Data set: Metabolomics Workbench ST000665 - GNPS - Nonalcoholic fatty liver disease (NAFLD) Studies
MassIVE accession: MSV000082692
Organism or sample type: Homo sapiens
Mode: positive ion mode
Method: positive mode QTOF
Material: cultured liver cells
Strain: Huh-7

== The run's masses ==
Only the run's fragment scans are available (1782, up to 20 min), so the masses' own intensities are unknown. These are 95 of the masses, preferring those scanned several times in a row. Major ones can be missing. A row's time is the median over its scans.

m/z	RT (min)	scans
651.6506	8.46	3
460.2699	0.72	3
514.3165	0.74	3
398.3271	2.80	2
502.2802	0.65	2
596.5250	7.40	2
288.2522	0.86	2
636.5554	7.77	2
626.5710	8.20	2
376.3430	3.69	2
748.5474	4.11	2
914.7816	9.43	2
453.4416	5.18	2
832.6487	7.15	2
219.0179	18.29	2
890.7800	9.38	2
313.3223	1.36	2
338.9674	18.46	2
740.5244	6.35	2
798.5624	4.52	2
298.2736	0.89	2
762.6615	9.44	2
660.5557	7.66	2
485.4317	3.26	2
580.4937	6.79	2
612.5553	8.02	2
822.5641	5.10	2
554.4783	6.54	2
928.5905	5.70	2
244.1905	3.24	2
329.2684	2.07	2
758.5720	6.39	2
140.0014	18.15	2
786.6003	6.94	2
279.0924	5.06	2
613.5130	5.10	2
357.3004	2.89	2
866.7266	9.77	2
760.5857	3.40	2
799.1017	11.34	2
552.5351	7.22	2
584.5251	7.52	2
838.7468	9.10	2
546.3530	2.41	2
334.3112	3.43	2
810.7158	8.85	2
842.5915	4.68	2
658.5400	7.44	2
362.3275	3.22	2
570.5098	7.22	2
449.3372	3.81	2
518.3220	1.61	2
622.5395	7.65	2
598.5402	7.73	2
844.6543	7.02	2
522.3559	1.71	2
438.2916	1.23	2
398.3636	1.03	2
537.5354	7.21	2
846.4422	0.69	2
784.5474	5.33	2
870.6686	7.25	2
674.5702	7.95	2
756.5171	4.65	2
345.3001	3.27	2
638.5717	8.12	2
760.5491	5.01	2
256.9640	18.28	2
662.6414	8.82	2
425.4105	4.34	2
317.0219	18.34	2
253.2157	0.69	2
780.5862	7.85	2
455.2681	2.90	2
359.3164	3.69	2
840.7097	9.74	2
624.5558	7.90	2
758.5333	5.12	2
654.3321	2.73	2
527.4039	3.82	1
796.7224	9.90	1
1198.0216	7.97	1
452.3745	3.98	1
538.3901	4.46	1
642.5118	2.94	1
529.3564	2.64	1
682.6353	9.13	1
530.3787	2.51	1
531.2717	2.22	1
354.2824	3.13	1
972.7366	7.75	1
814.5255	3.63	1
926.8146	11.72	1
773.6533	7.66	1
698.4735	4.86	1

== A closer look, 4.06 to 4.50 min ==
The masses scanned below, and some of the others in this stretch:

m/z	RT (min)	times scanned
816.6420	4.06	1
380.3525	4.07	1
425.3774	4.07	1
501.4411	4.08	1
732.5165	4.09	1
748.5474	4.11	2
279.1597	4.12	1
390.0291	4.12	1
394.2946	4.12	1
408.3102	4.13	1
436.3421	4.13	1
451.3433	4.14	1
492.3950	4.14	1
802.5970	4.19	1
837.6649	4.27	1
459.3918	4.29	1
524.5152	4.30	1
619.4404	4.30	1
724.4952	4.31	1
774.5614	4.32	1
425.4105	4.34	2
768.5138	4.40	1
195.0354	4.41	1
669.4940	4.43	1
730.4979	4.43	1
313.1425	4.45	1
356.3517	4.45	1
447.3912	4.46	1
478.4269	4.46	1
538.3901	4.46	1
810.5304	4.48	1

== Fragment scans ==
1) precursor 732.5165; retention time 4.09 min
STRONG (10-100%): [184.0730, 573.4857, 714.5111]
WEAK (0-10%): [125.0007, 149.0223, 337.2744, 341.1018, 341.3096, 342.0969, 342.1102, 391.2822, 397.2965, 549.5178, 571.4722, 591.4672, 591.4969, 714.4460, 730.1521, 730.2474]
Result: Tentative composition C39H75NO9P+.
Assigned peaks: 714.5111 = C39H73NO8P+ | 591.4969 = C37H67O5+ | 573.4857 = C37H65O4+ | 397.2965 = C23H41O5+ | 342.1102 = C15H21NO6P+ | 184.0730 = C5H15NO4P+

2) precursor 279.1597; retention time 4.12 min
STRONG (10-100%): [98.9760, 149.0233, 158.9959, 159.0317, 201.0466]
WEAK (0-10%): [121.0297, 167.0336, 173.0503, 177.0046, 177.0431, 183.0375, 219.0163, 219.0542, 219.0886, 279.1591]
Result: Tentative composition C16H23O4+. May be an in-source fragment.

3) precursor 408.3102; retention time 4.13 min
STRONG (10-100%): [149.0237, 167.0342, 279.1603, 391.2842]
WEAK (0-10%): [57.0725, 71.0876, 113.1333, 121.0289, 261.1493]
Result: Ion C24H42NO4+, likely [M+NH4]+ of C24H38O4; structure open. Likely class: Benzene and substituted derivatives.
Assigned peaks: 391.2842 = C24H39O4+ | 279.1603 = C16H23O4+ | 167.0342 = C8H7O4+ | 149.0237 = C8H5O3+ | 113.1333 = C8H17+

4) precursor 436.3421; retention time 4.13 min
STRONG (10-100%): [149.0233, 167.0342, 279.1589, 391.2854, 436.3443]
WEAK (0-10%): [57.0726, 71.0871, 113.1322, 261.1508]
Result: Ion C26H46NO4+, likely [M+NH4]+ of C26H42O4; structure open. Likely class: Benzene and substituted derivatives.
Assigned peaks: 436.3443 = C26H46NO4+ (precursor) | 391.2854 = C24H39O4+ | 279.1589 = C16H23O4+ | 167.0342 = C8H7O4+ | 149.0233 = C8H5O3+ | 113.1322 = C8H17+

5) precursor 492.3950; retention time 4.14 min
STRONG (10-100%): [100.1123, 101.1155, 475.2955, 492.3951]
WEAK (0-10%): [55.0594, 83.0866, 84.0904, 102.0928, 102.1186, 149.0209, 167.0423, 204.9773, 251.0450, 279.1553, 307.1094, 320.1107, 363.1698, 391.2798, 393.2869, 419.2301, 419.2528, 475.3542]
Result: Low-mass fragments fit 100.1123 C6H14N+, 83.0866 C6H11+. No confident formula. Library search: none.

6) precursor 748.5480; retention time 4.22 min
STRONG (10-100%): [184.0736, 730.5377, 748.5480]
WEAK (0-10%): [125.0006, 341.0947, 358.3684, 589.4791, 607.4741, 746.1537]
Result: Tentative composition C40H79NO9P+. A better scan would help confirm this.
Assigned peaks: 748.5480 = C40H79NO9P+ (precursor) | 730.5377 = C40H77NO8P+ | 358.3684 = C22H48NO2+ | 184.0736 = C5H15NO4P+

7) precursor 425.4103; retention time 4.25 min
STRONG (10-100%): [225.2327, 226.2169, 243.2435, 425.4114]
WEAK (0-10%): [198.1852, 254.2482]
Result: Ion formula C26H53N2O2+; adduct and structure open. Likely class: Fatty Acyls.
Assigned peaks: 425.4114 = C26H53N2O2+ (precursor) | 254.2482 = C16H32NO+ | 243.2435 = C14H31N2O+ | 226.2169 = C14H28NO+ | 225.2327 = C14H29N2+ | 198.1852 = C12H24NO+

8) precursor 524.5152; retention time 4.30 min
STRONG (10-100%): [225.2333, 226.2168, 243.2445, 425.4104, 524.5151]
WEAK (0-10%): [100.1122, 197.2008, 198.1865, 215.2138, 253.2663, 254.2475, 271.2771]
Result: Ranked ion formulas (unconfirmed): C32H66N3O2+ 0.36. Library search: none.

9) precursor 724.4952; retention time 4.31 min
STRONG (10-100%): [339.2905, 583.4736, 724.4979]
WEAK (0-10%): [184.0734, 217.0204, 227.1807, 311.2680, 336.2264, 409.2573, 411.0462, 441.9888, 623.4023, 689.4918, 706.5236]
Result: Level 4: C40H71NO8P+.
Assigned peaks: 724.4979 = C40H71NO8P+ (precursor) | 583.4736 = C38H63O4+ | 339.2905 = C21H39O3+ | 184.0734 = C5H15NO4P+

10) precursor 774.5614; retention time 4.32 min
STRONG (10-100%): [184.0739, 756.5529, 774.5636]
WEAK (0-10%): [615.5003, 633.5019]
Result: Likely the lipid PC 34:2;O (C42H80NO9P, [M+H]+).
Assigned peaks: 774.5636 = C42H81NO9P+ (precursor) | 756.5529 = C42H79NO8P+ | 615.5003 = C39H67O5+ | 184.0739 = C5H15NO4P+

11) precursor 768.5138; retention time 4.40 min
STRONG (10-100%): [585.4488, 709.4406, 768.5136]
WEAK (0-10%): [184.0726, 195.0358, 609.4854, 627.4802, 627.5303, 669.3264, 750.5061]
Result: Ion C40H76NNaO9P+, likely [M+Na]+ of C40H76NO9P; structure open. Likely class: Glycerophospholipids.
Assigned peaks: 768.5136 = C40H76NNaO9P+ (precursor) | 750.5061 = C40H74NNaO8P+ | 709.4406 = C37H67NaO9P+

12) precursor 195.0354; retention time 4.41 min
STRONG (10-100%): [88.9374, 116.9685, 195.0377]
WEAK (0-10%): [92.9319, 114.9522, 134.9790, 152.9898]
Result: Reads as inorganic or metal-containing ion.

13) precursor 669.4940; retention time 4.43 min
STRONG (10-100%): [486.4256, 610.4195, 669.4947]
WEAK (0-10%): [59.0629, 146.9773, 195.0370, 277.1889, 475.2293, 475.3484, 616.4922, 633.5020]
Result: Ion C35H71N2NaO6P+, likely [M+Na]+ of C35H71N2O6P; structure open. Likely class: Sphingolipids.
Assigned peaks: 669.4947 = C35H71N2NaO6P+ (precursor) | 610.4195 = C32H62NNaO6P+

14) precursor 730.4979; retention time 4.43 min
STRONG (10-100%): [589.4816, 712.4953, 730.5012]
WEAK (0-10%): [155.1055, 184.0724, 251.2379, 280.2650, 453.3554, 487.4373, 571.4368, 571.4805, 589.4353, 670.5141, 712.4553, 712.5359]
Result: Tentative composition C39H73NO9P+. Likely class: Glycerophospholipids. A better scan would help confirm this.
Assigned peaks: 730.5012 = C39H73NO9P+ (precursor) | 712.4953 = C39H71NO8P+ | 589.4816 = C37H65O5+ | 251.2379 = C17H31O+

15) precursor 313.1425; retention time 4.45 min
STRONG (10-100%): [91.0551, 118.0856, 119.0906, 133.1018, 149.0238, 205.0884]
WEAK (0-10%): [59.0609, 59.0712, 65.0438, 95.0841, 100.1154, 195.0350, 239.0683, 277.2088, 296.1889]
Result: Low-mass fragments fit 133.1018 C10H13+, 118.0856 C5H12NO2+, 91.0551 C7H7+, 59.0609 C2H7N2+. Often a marker: 91.0551 (benzyl or tropylium); isomers are possible. No confident formula. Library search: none.

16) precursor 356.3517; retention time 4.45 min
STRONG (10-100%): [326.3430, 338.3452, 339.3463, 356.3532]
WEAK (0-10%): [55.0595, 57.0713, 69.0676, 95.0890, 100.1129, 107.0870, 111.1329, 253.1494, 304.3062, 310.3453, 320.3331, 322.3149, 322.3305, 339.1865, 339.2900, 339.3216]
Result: Ion formula C22H46NO2+; adduct and structure open.

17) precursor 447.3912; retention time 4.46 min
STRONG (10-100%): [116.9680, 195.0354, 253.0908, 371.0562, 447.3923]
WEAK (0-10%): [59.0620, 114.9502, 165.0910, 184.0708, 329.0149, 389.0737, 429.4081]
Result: Ion formula C26H52N2NaO2+; adduct and structure open. Another ion of the same compound would help confirm this. Much of the strong signal is not assigned to this ion.

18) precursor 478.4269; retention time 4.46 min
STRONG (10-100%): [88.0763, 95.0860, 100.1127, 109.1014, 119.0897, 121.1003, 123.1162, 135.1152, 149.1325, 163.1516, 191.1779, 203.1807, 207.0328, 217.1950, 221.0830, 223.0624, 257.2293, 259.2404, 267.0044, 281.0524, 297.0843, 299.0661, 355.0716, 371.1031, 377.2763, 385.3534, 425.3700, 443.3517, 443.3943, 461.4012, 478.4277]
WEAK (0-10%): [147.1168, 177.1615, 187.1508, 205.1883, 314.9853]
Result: Neutral losses: NH3 to 461.4012. Low-mass fragments fit 149.1325 C11H17+, 147.1168 C11H15+, 109.1014 C8H13+, 100.1127 C6H14N+, 95.0860 C7H11+, 88.0763 C4H10NO+. No confident formula. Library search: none.

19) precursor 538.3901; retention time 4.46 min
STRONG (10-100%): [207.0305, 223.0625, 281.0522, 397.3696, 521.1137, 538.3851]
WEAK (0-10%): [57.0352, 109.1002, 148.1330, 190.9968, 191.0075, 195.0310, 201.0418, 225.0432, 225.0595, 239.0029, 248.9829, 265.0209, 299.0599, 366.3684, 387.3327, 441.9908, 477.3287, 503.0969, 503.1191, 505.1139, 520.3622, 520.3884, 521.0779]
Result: Ion formula C27H57NO7P+; adduct and structure open.

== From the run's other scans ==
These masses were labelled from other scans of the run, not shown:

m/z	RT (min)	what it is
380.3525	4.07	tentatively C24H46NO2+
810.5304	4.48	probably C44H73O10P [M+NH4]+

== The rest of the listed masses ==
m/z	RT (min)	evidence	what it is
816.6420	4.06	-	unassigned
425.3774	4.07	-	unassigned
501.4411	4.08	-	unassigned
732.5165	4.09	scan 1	tentatively C39H75NO9P+
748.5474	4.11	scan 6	tentatively C40H79NO9P+
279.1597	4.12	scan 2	tentatively C16H23O4+
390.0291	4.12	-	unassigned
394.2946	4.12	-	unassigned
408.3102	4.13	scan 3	probably C24H38O4 [M+NH4]+
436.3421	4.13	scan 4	probably C26H42O4 [M+NH4]+
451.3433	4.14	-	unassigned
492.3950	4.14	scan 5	unassigned
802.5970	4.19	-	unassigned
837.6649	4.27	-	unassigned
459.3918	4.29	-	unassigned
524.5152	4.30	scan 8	unassigned
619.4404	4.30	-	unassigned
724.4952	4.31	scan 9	C40H71NO8P+
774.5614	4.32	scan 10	likely PC 34:2;O, C42H80NO9P [M+H]+
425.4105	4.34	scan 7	C26H53N2O2+
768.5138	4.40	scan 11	probably C40H76NO9P [M+Na]+
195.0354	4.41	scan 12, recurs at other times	probably an inorganic or metal-containing ion (perhaps background, or a peak's tail)
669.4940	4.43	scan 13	probably C35H71N2O6P [M+Na]+
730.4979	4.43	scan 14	tentatively C39H73NO9P+
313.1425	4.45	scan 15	unassigned
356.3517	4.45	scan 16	probably C22H46NO2+
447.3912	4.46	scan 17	probably C26H52N2NaO2+ (the spectrum may be mixed)
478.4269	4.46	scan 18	unassigned
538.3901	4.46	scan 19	probably C27H57NO7P+